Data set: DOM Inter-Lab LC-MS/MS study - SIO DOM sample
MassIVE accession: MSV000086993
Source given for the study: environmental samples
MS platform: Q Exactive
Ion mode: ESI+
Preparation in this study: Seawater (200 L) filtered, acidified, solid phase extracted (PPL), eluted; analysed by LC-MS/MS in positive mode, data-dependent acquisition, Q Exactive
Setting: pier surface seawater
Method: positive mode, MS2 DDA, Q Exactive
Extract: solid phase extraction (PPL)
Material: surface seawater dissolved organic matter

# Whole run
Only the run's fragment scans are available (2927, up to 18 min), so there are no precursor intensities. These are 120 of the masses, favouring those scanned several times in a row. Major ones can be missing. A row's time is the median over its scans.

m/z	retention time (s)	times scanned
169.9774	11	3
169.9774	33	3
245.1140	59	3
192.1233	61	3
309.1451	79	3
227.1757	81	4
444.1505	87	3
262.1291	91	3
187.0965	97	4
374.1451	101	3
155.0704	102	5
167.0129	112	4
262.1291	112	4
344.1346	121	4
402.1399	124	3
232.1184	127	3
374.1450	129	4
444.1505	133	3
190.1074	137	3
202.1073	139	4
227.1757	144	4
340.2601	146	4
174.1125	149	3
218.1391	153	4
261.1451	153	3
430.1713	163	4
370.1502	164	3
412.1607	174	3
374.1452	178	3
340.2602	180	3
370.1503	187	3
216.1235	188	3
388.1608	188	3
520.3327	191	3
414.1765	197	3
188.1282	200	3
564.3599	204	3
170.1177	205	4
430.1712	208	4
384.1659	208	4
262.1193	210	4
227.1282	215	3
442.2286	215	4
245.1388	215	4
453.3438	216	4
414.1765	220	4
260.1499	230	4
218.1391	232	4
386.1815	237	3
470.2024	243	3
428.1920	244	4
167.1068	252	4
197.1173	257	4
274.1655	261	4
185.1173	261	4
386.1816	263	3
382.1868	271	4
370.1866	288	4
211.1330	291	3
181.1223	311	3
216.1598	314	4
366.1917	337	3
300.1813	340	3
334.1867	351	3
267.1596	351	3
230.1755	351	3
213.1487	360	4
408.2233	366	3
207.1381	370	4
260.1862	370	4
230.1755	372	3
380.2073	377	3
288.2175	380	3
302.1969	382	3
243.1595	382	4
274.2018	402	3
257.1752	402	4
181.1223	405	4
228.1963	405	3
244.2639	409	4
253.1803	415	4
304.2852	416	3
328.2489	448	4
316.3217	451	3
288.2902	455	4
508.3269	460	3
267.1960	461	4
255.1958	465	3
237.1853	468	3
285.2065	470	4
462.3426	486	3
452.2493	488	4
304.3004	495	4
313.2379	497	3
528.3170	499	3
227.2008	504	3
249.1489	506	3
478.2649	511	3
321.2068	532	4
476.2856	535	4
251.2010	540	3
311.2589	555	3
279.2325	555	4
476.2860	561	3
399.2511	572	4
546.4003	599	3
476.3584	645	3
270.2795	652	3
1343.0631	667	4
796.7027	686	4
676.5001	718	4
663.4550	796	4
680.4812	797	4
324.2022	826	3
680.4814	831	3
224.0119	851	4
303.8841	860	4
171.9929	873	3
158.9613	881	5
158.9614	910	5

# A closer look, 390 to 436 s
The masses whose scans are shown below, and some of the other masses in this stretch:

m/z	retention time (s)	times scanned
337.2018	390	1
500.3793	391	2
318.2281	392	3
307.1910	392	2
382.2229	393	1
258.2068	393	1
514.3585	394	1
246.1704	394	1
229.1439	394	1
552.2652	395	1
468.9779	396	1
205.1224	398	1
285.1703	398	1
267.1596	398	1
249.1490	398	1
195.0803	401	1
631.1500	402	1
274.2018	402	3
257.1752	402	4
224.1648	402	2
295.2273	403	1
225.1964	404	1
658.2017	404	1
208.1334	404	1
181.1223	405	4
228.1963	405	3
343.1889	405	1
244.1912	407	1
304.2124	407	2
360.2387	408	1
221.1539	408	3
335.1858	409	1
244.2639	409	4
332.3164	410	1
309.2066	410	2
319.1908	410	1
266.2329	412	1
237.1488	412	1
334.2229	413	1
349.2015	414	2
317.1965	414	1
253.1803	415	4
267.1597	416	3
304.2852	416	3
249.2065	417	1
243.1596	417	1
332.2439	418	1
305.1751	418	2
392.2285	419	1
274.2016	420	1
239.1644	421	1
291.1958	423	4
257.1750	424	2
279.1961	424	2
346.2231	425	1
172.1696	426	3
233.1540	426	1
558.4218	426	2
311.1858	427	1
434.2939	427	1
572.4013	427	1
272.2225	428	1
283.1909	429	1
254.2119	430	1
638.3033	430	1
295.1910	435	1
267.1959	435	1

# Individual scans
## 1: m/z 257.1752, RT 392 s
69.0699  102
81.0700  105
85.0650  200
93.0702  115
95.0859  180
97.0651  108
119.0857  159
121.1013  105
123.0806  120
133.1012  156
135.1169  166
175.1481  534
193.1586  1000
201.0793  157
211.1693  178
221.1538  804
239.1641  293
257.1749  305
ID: The ion is C14H25O4+. Confidence 1.00. Likely class: Fatty Acyls.
Fragment ions: 69.0699 C5H9+; 81.0700 C6H9+; 85.0650 C5H9O+; 93.0702 C7H9+; 95.0859 C7H11+; 97.0651 C6H9O+; 119.0857 C9H11+; 133.1012 C10H13+; 135.1169 C10H15+; 175.1481 C13H19+; 193.1586 C13H21O+ (CH2O2 + H2O lost); 211.1693 C13H23O2+ (CH2O2 lost); 221.1538 C14H21O2+ (2 H2O lost); 239.1641 C14H23O3+ (H2O lost); 257.1749 C14H25O4+ (precursor)

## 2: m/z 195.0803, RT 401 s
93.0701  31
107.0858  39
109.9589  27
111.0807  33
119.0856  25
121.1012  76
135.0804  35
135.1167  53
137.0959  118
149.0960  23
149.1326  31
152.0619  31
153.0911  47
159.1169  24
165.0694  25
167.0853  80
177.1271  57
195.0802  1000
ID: Tentative composition C14H11O+.

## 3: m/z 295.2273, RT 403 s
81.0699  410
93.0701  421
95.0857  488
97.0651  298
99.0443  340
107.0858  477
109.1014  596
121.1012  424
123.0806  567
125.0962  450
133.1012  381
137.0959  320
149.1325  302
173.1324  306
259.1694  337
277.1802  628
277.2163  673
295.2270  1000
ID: The ion is C18H31O3+. Confidence 1.00.
Fragment ions: 81.0699 C6H9+; 93.0701 C7H9+; 95.0857 C7H11+; 97.0651 C6H9O+; 99.0443 C5H7O2+; 107.0858 C8H11+; 109.1014 C8H13+; 125.0962 C8H13O+; 133.1012 C10H13+; 137.0959 C9H13O+; 149.1325 C11H17+; 277.2163 C18H29O2+ (H2O lost); 295.2270 C18H31O3+ (precursor)

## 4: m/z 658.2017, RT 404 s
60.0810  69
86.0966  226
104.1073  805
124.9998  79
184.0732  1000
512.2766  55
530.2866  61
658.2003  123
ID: By mass alone: 104.1073 C5H14NO+, 86.0966 C5H12N+, 60.0810 C3H10N+. Possible markers: 104.1073 (choline). No formula scored well. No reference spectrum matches.

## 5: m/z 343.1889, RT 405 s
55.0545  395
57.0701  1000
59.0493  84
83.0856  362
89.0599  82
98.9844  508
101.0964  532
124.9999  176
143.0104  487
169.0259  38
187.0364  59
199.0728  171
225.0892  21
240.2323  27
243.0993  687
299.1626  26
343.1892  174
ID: Ion C14H32O7P+, likely [M+H]+ of C14H31O7P; structure open. Confidence 0.96. Likely class: Organic phosphoric acids and derivatives.
Fragment ions: 55.0545 C4H7+; 57.0701 C4H9+; 59.0493 C3H7O+; 83.0856 C6H11+; 89.0599 C4H9O2+; 98.9844 H4O4P+; 101.0964 C6H13O+; 124.9999 C2H6O4P+; 143.0104 C2H8O5P+; 187.0364 C4H12O6P+; 199.0728 C6H16O5P+; 243.0993 C8H20O6P+; 343.1892 C14H32O7P+ (precursor)

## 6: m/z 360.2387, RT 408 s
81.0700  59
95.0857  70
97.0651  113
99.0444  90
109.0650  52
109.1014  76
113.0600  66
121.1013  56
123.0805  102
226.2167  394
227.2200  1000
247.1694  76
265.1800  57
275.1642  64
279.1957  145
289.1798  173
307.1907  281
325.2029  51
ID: The ion is C18H34NO6+. Confidence 1.00.
Fragment ions: 81.0700 C6H9+; 95.0857 C7H11+; 97.0651 C6H9O+; 99.0444 C5H7O2+; 109.0650 C7H9O+; 109.1014 C8H13+; 113.0600 C6H9O2+; 226.2167 C14H28NO+; 247.1694 C16H23O2+; 265.1800 C16H25O3+; 275.1642 C17H23O3+; 279.1957 C17H27O3+; 289.1798 C18H25O3+; 307.1907 C18H27O4+ (2 H2O + NH3 lost)

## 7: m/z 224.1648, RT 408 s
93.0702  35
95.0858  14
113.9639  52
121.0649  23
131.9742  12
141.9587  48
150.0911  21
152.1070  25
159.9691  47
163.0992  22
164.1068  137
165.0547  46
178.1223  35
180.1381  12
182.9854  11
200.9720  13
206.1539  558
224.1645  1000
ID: Ion C13H22NO2+, likely [M+H]+ of C13H21NO2; structure open. Confidence 0.86.
Fragment ions: 93.0702 C7H9+; 121.0649 C8H9O+; 152.1070 C9H14NO+ (C4H8O lost); 164.1068 C10H14NO+ (C3H8O lost); 178.1223 C11H16NO+ (C2H6O lost); 206.1539 C13H20NO+ (H2O lost); 224.1645 C13H22NO2+ (precursor)

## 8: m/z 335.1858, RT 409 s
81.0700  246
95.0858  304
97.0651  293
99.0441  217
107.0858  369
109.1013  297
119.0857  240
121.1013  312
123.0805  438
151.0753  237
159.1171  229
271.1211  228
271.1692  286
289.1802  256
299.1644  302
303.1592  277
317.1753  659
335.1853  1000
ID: The ion is C19H27O5+. Confidence 0.99.
Fragment ions: 81.0700 C6H9+; 95.0858 C7H11+; 97.0651 C6H9O+; 99.0441 C5H7O2+; 107.0858 C8H11+; 109.1013 C8H13+; 119.0857 C9H11+; 151.0753 C9H11O2+; 159.1171 C12H15+; 271.1692 C18H23O2+ (CH2O2 + H2O lost); 289.1802 C18H25O3+ (CH2O2 lost); 299.1644 C19H23O3+ (2 H2O lost); 303.1592 C18H23O4+ (CH4O lost); 317.1753 C19H25O4+ (H2O lost); 335.1853 C19H27O5+ (precursor)

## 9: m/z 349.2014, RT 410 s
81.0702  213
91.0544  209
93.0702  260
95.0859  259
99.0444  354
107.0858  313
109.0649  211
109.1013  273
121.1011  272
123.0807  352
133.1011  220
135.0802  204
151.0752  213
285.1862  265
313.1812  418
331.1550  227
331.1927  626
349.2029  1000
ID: The ion is C20H29O5+. Confidence 0.99.
Fragment ions: 81.0702 C6H9+; 91.0544 C7H7+; 93.0702 C7H9+; 95.0859 C7H11+; 99.0444 C5H7O2+; 107.0858 C8H11+; 109.0649 C7H9O+; 109.1013 C8H13+; 133.1011 C10H13+; 135.0802 C9H11O+; 151.0752 C9H11O2+; 285.1862 C19H25O2+ (CH2O2 + H2O lost); 313.1812 C20H25O3+ (2 H2O lost); 349.2029 C20H29O5+ (precursor)

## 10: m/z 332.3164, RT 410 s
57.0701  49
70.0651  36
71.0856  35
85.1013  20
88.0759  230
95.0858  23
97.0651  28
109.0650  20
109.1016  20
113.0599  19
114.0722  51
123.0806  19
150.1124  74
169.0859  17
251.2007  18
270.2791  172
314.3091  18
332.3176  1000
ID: The ion is C19H42NO3+. Confidence 0.98. Likely class: Organonitrogen compounds.
Fragment ions: 57.0701 C4H9+; 70.0651 C4H8N+; 71.0856 C5H11+; 85.1013 C6H13+; 88.0759 C4H10NO+; 95.0858 C7H11+; 97.0651 C6H9O+; 109.0650 C7H9O+; 109.1016 C8H13+; 113.0599 C6H9O2+; 150.1124 C6H16NO3+; 270.2791 C17H36NO+ (C2H6O2 lost); 332.3176 C19H42NO3+ (precursor)

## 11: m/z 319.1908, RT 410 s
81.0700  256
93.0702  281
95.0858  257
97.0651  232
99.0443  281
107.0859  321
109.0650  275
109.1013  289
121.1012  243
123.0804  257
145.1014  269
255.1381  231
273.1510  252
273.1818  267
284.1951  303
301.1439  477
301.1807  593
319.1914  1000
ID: The ion is C19H27O4+. Confidence 0.98.
Fragment ions: 81.0700 C6H9+; 93.0702 C7H9+; 95.0858 C7H11+; 97.0651 C6H9O+; 99.0443 C5H7O2+; 107.0859 C8H11+; 109.0650 C7H9O+; 109.1013 C8H13+; 145.1014 C11H13+; 255.1381 C17H19O2+; 301.1807 C19H25O3+ (H2O lost); 319.1914 C19H27O4+ (precursor)

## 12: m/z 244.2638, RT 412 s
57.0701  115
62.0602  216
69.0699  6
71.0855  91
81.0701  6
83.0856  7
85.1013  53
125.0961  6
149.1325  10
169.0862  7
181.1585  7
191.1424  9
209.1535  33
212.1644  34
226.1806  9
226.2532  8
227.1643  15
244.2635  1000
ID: Ion C15H34NO+, likely [M+H]+ of C15H33NO; structure open. Confidence 0.96.
Fragment ions: 57.0701 C4H9+; 62.0602 C2H8NO+; 71.0855 C5H11+; 85.1013 C6H13+; 244.2635 C15H34NO+ (precursor)
Chance of each structure for C15H33NO [M+H]+: 15% 2-(tridecan-2-ylamino)ethanol, CCCCCCCCCCCC(C)NCCO; 85% something else

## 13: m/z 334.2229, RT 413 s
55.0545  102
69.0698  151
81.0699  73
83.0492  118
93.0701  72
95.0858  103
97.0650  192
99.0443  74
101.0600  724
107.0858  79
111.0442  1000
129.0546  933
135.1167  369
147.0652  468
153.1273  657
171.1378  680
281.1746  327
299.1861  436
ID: Ion C16H32NO6+, likely [M+NH4]+ of C16H28O6; structure open. Confidence 0.98.
Fragment ions: 55.0545 C4H7+; 69.0698 C5H9+; 81.0699 C6H9+; 83.0492 C5H7O+; 93.0701 C7H9+; 95.0858 C7H11+; 97.0650 C6H9O+; 99.0443 C5H7O2+; 101.0600 C5H9O2+; 107.0858 C8H11+; 111.0442 C6H7O2+; 129.0546 C6H9O3+; 135.1167 C10H15+; 147.0652 C6H11O4+; 153.1273 C10H17O+; 171.1378 C10H19O2+; 281.1746 C16H25O4+ (2 H2O + NH3 lost); 299.1861 C16H27O5+ (H2O + NH3 lost)
Chance of each structure for C16H28O6 [M+NH4]+: 17% O=C(O)CCCCCCCCCOC(=O)CCCCC(=O)O (in silico); 83% something else

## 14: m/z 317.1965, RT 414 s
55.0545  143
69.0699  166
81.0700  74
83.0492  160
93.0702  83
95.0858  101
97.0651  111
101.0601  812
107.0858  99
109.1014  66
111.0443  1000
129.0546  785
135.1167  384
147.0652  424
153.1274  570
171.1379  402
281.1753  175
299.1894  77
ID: Elutes with scan 13, and together they fit one molecule, C16H28O6, as [M+NH4]+ there and [M+H]+ here. The ion is then C16H29O6+.
Fragment ions: 55.0545 C4H7+; 69.0699 C5H9+; 81.0700 C6H9+; 83.0492 C5H7O+; 93.0702 C7H9+; 95.0858 C7H11+; 97.0651 C6H9O+; 101.0601 C5H9O2+; 107.0858 C8H11+; 109.1014 C8H13+; 129.0546 C6H9O3+; 135.1167 C10H15+; 147.0652 C6H11O4+; 153.1274 C10H17O+; 281.1753 C16H25O4+ (2 H2O lost)

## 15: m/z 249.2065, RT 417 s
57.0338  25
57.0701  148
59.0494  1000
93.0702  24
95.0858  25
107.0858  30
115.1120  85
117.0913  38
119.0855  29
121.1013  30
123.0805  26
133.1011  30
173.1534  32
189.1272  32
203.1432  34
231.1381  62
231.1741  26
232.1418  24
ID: Ion C13H29O4+, likely [M+H]+ of C13H28O4; structure open. Confidence 0.95. Likely class: Organooxygen compounds.
Fragment ions: 57.0701 C4H9+; 59.0494 C3H7O+; 115.1120 C7H15O+
Chance of each structure for C13H28O4 [M+H]+: 6% 2-[2-(2-butoxypropoxy)propoxy]propan-1-ol, CCCCOC(C)COC(C)COC(C)CO; 6% 3-[3-(3-butoxypropoxy)propoxy]propan-1-ol, CCCCOCCCOCCCOCCCO; 88% something else

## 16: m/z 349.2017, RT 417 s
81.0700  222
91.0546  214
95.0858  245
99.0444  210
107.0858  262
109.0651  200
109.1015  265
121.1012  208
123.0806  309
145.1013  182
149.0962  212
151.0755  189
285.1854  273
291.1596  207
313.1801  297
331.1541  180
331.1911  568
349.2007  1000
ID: The ion is C20H29O5+. Confidence 1.00.
Fragment ions: 81.0700 C6H9+; 91.0546 C7H7+; 95.0858 C7H11+; 99.0444 C5H7O2+; 107.0858 C8H11+; 109.0651 C7H9O+; 109.1015 C8H13+; 145.1013 C11H13+; 149.0962 C10H13O+; 151.0755 C9H11O2+; 285.1854 C19H25O2+ (CH2O2 + H2O lost); 291.1596 C17H23O4+ (C3H6O lost); 313.1801 C20H25O3+ (2 H2O lost); 331.1911 C20H27O4+ (H2O lost); 349.2007 C20H29O5+ (precursor)

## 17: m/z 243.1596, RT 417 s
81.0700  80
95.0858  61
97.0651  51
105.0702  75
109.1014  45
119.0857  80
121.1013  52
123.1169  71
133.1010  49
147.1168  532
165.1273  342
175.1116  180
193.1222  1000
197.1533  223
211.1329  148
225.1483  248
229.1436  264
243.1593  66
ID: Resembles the [M+H]+ spectrum of Methyl jasmonate (CCC=CCC1C(=O)CCC1CC(=O)OC, m/z 225.1485); the precursor differs by +H2O. (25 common, 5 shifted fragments) Ion formula C13H23O4+. Treat the relationship as a lead only.
Fragment ions: 81.0700 C6H9+; 95.0858 C7H11+; 97.0651 C6H9O+; 105.0702 C8H9+; 109.1014 C8H13+; 119.0857 C9H11+; 123.1169 C9H15+; 133.1010 C10H13+; 147.1168 C11H15+; 165.1273 C11H17O+ (C2H6O3 lost); 175.1116 C12H15O+; 193.1222 C12H17O2+; 211.1329 C12H19O3+ (CH4O lost); 225.1483 C13H21O3+ (H2O lost); 243.1593 C13H23O4+ (precursor)

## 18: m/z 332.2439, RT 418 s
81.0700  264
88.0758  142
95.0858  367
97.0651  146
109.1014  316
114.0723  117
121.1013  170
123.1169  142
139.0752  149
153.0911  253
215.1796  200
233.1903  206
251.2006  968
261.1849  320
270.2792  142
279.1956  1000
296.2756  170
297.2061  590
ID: [M+NH4]+ of C17H30O5; a weak lead is 5-oxoheptadecanedioic acid, O=C(O)CCCCCCCCCCCC(=O)CCCC(=O)O or something close to it. Confidence 0.51. Likely class: Fatty Acyls.
Fragment ions: 81.0700 C6H9+; 95.0858 C7H11+; 97.0651 C6H9O+; 109.1014 C8H13+; 123.1169 C9H15+; 139.0752 C8H11O2+; 153.0911 C9H13O2+; 215.1796 C16H23+; 233.1903 C16H25O+; 251.2006 C16H27O2+; 261.1849 C17H25O2+; 279.1956 C17H27O3+ (2 H2O + NH3 lost); 297.2061 C17H29O4+ (H2O + NH3 lost)

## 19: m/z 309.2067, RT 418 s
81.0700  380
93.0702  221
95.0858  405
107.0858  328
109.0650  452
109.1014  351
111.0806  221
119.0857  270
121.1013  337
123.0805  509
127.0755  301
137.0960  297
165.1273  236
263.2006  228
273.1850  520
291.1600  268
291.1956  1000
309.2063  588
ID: The ion is C18H29O4+. Confidence 0.96.
Fragment ions: 81.0700 C6H9+; 93.0702 C7H9+; 95.0858 C7H11+; 107.0858 C8H11+; 109.0650 C7H9O+; 109.1014 C8H13+; 111.0806 C7H11O+; 119.0857 C9H11+; 127.0755 C7H11O2+; 137.0960 C9H13O+; 165.1273 C11H17O+; 263.2006 C17H27O2+ (CH2O2 lost); 273.1850 C18H25O2+ (2 H2O lost); 291.1956 C18H27O3+ (H2O lost); 309.2063 C18H29O4+ (precursor)

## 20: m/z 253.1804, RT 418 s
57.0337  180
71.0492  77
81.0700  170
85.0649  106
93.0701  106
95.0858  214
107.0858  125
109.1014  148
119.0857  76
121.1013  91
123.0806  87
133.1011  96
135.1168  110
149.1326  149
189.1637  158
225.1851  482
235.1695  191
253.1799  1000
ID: The ion is C15H25O3+. Confidence 1.00.
Fragment ions: 57.0337 C3H5O+; 71.0492 C4H7O+; 81.0700 C6H9+; 85.0649 C5H9O+; 93.0701 C7H9+; 95.0858 C7H11+; 107.0858 C8H11+; 109.1014 C8H13+; 119.0857 C9H11+; 133.1011 C10H13+; 135.1168 C10H15+; 149.1326 C11H17+; 189.1637 C14H21+ (CH2O2 + H2O lost); 225.1851 C14H25O2+ (CO lost); 235.1695 C15H23O2+ (H2O lost); 253.1799 C15H25O3+ (precursor)

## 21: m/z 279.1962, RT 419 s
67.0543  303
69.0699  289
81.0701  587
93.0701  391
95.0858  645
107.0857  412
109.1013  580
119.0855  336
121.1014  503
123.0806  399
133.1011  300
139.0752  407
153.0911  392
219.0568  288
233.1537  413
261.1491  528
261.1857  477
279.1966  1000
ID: The ion is C17H27O3+. Confidence 0.99.
Fragment ions: 67.0543 C5H7+; 69.0699 C5H9+; 81.0701 C6H9+; 93.0701 C7H9+; 95.0858 C7H11+; 107.0857 C8H11+; 109.1013 C8H13+; 119.0855 C9H11+; 133.1011 C10H13+; 139.0752 C8H11O2+; 153.0911 C9H13O2+; 233.1537 C15H21O2+ (C2H6O lost); 261.1857 C17H25O2+ (H2O lost); 279.1966 C17H27O3+ (precursor)

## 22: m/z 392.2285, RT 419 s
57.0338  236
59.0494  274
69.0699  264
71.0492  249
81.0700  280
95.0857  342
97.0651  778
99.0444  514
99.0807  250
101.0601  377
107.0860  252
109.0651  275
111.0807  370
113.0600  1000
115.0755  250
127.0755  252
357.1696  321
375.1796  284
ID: Ion C18H34NO8+, likely [M+NH4]+ of C18H30O8; structure open. Confidence 0.94.
Fragment ions: 57.0338 C3H5O+; 59.0494 C3H7O+; 69.0699 C5H9+; 71.0492 C4H7O+; 81.0700 C6H9+; 95.0857 C7H11+; 97.0651 C6H9O+; 99.0444 C5H7O2+; 99.0807 C6H11O+; 101.0601 C5H9O2+; 107.0860 C8H11+; 109.0651 C7H9O+; 111.0807 C7H11O+; 113.0600 C6H9O2+; 115.0755 C6H11O2+; 127.0755 C7H11O2+

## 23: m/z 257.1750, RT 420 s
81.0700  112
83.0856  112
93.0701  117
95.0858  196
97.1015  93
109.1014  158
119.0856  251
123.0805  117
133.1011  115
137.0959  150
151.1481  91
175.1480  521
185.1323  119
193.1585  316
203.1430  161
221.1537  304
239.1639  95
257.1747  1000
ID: The ion is C14H25O4+. Confidence 1.00. Likely class: Fatty Acyls.
Fragment ions: 81.0700 C6H9+; 83.0856 C6H11+; 93.0701 C7H9+; 95.0858 C7H11+; 97.1015 C7H13+; 109.1014 C8H13+; 119.0856 C9H11+; 133.1011 C10H13+; 137.0959 C9H13O+; 151.1481 C11H19+; 175.1480 C13H19+; 185.1323 C14H17+; 193.1585 C13H21O+ (CH2O2 + H2O lost); 203.1430 C14H19O+ (3 H2O lost); 221.1537 C14H21O2+ (2 H2O lost); 239.1639 C14H23O3+ (H2O lost); 257.1747 C14H25O4+ (precursor)

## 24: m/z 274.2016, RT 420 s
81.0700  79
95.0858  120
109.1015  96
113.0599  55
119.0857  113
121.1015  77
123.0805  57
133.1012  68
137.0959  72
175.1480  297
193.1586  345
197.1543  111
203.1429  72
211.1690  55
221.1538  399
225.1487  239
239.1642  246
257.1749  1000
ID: Ion C14H28NO4+, likely [M+NH4]+ of C14H24O4; structure open. Confidence 0.97. Likely class: Fatty Acyls.
Fragment ions: 81.0700 C6H9+; 95.0858 C7H11+; 109.1015 C8H13+; 113.0599 C6H9O2+; 119.0857 C9H11+; 133.1012 C10H13+; 137.0959 C9H13O+; 175.1480 C13H19+; 193.1586 C13H21O+; 197.1543 C12H21O2+ (C2H7NO2 lost); 203.1429 C14H19O+; 211.1690 C13H23O2+ (CH5NO2 lost); 221.1538 C14H21O2+ (2 H2O + NH3 lost); 225.1487 C13H21O3+; 239.1642 C14H23O3+ (H2O + NH3 lost); 257.1749 C14H25O4+ (NH3 lost)

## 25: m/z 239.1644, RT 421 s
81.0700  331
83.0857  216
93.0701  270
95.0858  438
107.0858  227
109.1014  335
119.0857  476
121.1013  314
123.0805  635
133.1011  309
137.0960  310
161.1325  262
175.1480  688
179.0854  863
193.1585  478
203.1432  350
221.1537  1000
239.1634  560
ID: The ion is C14H23O3+. Confidence 1.00.
Fragment ions: 81.0700 C6H9+; 83.0857 C6H11+; 93.0701 C7H9+; 95.0858 C7H11+; 107.0858 C8H11+; 109.1014 C8H13+; 119.0857 C9H11+; 133.1011 C10H13+; 137.0960 C9H13O+; 161.1325 C12H17+ (C2H6O3 lost); 175.1480 C13H19+ (CH2O2 + H2O lost); 193.1585 C13H21O+ (CH2O2 lost); 203.1432 C14H19O+ (2 H2O lost); 221.1537 C14H21O2+ (H2O lost); 239.1634 C14H23O3+ (precursor)

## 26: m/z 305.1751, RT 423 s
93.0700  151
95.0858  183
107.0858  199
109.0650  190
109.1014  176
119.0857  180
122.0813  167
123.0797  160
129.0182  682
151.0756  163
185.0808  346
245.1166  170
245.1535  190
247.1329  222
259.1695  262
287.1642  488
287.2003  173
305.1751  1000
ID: The ion is C18H25O4+. Confidence 1.00.
Fragment ions: 93.0700 C7H9+; 95.0858 C7H11+; 107.0858 C8H11+; 109.0650 C7H9O+; 109.1014 C8H13+; 119.0857 C9H11+; 129.0182 C5H5O4+; 151.0756 C9H11O2+; 185.0808 C9H13O4+; 245.1166 C15H17O3+ (C3H8O lost); 245.1535 C16H21O2+ (C2H4O2 lost); 247.1329 C15H19O3+ (C3H6O lost); 259.1695 C17H23O2+ (CH2O2 lost); 287.1642 C18H23O3+ (H2O lost); 305.1751 C18H25O4+ (precursor)

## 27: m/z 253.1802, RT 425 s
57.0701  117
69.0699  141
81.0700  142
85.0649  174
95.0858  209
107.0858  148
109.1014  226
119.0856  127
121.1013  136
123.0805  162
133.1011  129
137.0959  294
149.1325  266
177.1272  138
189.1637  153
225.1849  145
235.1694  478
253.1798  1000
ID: The ion is C15H25O3+. Confidence 1.00.
Fragment ions: 57.0701 C4H9+; 69.0699 C5H9+; 81.0700 C6H9+; 85.0649 C5H9O+; 95.0858 C7H11+; 107.0858 C8H11+; 109.1014 C8H13+; 119.0856 C9H11+; 133.1011 C10H13+; 137.0959 C9H13O+; 149.1325 C11H17+; 177.1272 C12H17O+ (C3H8O2 lost); 189.1637 C14H21+ (CH2O2 + H2O lost); 225.1849 C14H25O2+ (CO lost); 235.1694 C15H23O2+ (H2O lost); 253.1798 C15H25O3+ (precursor)

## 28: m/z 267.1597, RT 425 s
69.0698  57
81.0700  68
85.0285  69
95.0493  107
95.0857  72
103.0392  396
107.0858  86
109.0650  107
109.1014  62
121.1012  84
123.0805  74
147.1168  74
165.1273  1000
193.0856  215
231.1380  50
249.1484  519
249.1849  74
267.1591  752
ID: The ion is C15H23O4+. Confidence 1.00.
Fragment ions: 69.0698 C5H9+; 81.0700 C6H9+; 85.0285 C4H5O2+; 95.0493 C6H7O+; 95.0857 C7H11+; 103.0392 C4H7O3+; 107.0858 C8H11+; 109.0650 C7H9O+; 109.1014 C8H13+; 147.1168 C11H15+; 165.1273 C11H17O+; 193.0856 C11H13O3+ (C4H10O lost); 231.1380 C15H19O2+ (2 H2O lost); 249.1484 C15H21O3+ (H2O lost); 267.1591 C15H23O4+ (precursor)

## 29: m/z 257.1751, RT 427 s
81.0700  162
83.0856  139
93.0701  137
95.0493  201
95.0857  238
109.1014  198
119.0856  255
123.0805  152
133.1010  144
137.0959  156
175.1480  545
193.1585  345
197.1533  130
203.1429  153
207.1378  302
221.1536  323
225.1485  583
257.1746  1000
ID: Appears at about the same time as scan 24, and the two masses fit one molecule, C14H24O4, as [M+NH4]+ there and [M+H]+ here. That would make the ion C14H25O4+.
Fragment ions: 81.0700 C6H9+; 83.0856 C6H11+; 93.0701 C7H9+; 95.0493 C6H7O+; 95.0857 C7H11+; 109.1014 C8H13+; 119.0856 C9H11+; 133.1010 C10H13+; 137.0959 C9H13O+; 175.1480 C13H19+; 193.1585 C13H21O+ (CH2O2 + H2O lost); 197.1533 C12H21O2+ (C2H4O2 lost); 203.1429 C14H19O+ (3 H2O lost); 207.1378 C13H19O2+; 221.1536 C14H21O2+ (2 H2O lost); 225.1485 C13H21O3+ (CH4O lost); 257.1746 C14H25O4+ (precursor)

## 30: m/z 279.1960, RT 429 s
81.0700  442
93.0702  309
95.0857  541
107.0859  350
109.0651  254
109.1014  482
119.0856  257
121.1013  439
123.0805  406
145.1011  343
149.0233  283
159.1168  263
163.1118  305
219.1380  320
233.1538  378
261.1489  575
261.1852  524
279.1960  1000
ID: The ion is C17H27O3+. Confidence 0.99.
Fragment ions: 81.0700 C6H9+; 93.0702 C7H9+; 95.0857 C7H11+; 107.0859 C8H11+; 109.0651 C7H9O+; 109.1014 C8H13+; 119.0856 C9H11+; 145.1011 C11H13+; 159.1168 C12H15+; 163.1118 C11H15O+; 219.1380 C14H19O2+ (C3H8O lost); 233.1538 C15H21O2+ (C2H6O lost); 261.1852 C17H25O2+ (H2O lost); 279.1960 C17H27O3+ (precursor)

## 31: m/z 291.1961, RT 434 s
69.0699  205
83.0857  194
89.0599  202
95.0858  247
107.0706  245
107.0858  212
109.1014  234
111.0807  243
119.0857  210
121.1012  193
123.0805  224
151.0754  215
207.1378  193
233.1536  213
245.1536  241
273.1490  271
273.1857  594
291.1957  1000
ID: The ion is C18H27O3+. Confidence 0.99.
Fragment ions: 69.0699 C5H9+; 83.0857 C6H11+; 95.0858 C7H11+; 107.0706 C4H11O3+; 107.0858 C8H11+; 109.1014 C8H13+; 111.0807 C7H11O+; 119.0857 C9H11+; 151.0754 C9H11O2+; 207.1378 C13H19O2+ (C5H8O lost); 233.1536 C15H21O2+ (C3H6O lost); 245.1536 C16H21O2+ (C2H6O lost); 273.1857 C18H25O2+ (H2O lost); 291.1957 C18H27O3+ (precursor)

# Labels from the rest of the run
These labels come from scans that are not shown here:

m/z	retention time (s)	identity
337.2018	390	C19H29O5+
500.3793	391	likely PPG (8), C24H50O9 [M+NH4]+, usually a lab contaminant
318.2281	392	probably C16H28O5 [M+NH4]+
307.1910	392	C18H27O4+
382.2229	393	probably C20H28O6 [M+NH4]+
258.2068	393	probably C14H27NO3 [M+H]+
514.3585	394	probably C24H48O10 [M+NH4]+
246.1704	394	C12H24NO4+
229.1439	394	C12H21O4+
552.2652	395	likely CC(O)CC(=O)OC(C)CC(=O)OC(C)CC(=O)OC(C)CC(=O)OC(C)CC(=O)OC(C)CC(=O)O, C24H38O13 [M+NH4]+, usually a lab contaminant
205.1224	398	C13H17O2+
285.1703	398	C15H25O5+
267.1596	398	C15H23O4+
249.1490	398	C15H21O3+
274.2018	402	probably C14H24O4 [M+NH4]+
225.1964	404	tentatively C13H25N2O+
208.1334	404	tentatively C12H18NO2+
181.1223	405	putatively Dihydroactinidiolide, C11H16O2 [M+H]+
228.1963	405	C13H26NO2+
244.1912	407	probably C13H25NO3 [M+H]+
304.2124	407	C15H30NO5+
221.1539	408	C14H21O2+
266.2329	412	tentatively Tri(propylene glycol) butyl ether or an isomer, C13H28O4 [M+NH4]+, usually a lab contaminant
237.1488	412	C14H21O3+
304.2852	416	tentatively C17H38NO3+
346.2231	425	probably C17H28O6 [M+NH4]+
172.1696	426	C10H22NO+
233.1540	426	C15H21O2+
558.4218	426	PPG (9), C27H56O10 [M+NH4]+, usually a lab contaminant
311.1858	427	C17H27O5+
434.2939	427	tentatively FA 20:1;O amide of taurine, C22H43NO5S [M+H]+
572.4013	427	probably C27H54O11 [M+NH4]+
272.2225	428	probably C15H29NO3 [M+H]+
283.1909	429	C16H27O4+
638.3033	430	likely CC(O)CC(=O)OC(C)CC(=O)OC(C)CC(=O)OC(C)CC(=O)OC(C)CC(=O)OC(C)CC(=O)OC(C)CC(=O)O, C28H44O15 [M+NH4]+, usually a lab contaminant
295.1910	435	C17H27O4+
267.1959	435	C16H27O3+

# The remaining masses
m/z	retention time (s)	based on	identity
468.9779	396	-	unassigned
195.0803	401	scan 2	tentatively C14H11O+
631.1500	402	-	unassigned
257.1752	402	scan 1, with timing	probably [M+H]+ of the molecule that gives 274.2018 (C14H24O4)
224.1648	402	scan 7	probably C13H21NO2 [M+H]+
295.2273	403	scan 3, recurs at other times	C18H31O3+ (perhaps background, or a peak's tail)
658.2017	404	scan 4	unassigned
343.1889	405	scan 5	probably C14H31O7P [M+H]+
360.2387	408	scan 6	C18H34NO6+
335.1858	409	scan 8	C19H27O5+
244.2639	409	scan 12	probably C15H33NO [M+H]+
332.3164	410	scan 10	C19H42NO3+
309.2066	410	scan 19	C18H29O4+
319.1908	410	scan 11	C19H27O4+
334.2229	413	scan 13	probably C16H28O6 [M+NH4]+
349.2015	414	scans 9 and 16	C20H29O5+
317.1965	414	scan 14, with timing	probably [M+H]+ of the molecule that gives 334.2229 (C16H28O6)
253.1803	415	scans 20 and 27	C15H25O3+
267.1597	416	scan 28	C15H23O4+
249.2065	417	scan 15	probably C13H28O4 [M+H]+
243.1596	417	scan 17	C13H23O4+
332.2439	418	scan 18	tentatively 5-oxoheptadecanedioic acid or an isomer, C17H30O5 [M+NH4]+
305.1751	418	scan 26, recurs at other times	C18H25O4+ (perhaps background, or a peak's tail)
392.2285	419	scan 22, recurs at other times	probably C18H30O8 [M+NH4]+ (perhaps background, or a peak's tail)
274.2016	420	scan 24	probably C14H24O4 [M+NH4]+
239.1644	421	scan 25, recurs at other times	C14H23O3+ (perhaps background, or a peak's tail)
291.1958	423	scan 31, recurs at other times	C18H27O3+ (perhaps background, or a peak's tail)
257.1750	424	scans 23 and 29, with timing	probably [M+H]+ of the molecule that gives 274.2016 (C14H24O4)
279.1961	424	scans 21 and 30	C17H27O3+
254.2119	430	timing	probably [M+H-H2O]+ of the molecule that gives 272.2225 (C15H29NO3)

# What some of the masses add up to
- At 402 s, 2 masses probably come from one molecule, C14H24O4: 274.2018 [M+NH4]+ and 257.1752 [M+H]+.
- At 413 s, 2 masses probably come from one molecule, C16H28O6: 334.2229 [M+NH4]+ and 317.1965 [M+H]+.
- At 420 s, 2 masses probably come from one molecule, C14H24O4: 274.2016 [M+NH4]+ and 257.1750 [M+H]+.
- At 428 s, 2 masses probably come from one molecule, C15H29NO3: 272.2225 [M+H]+ and 254.2119 [M+H-H2O]+.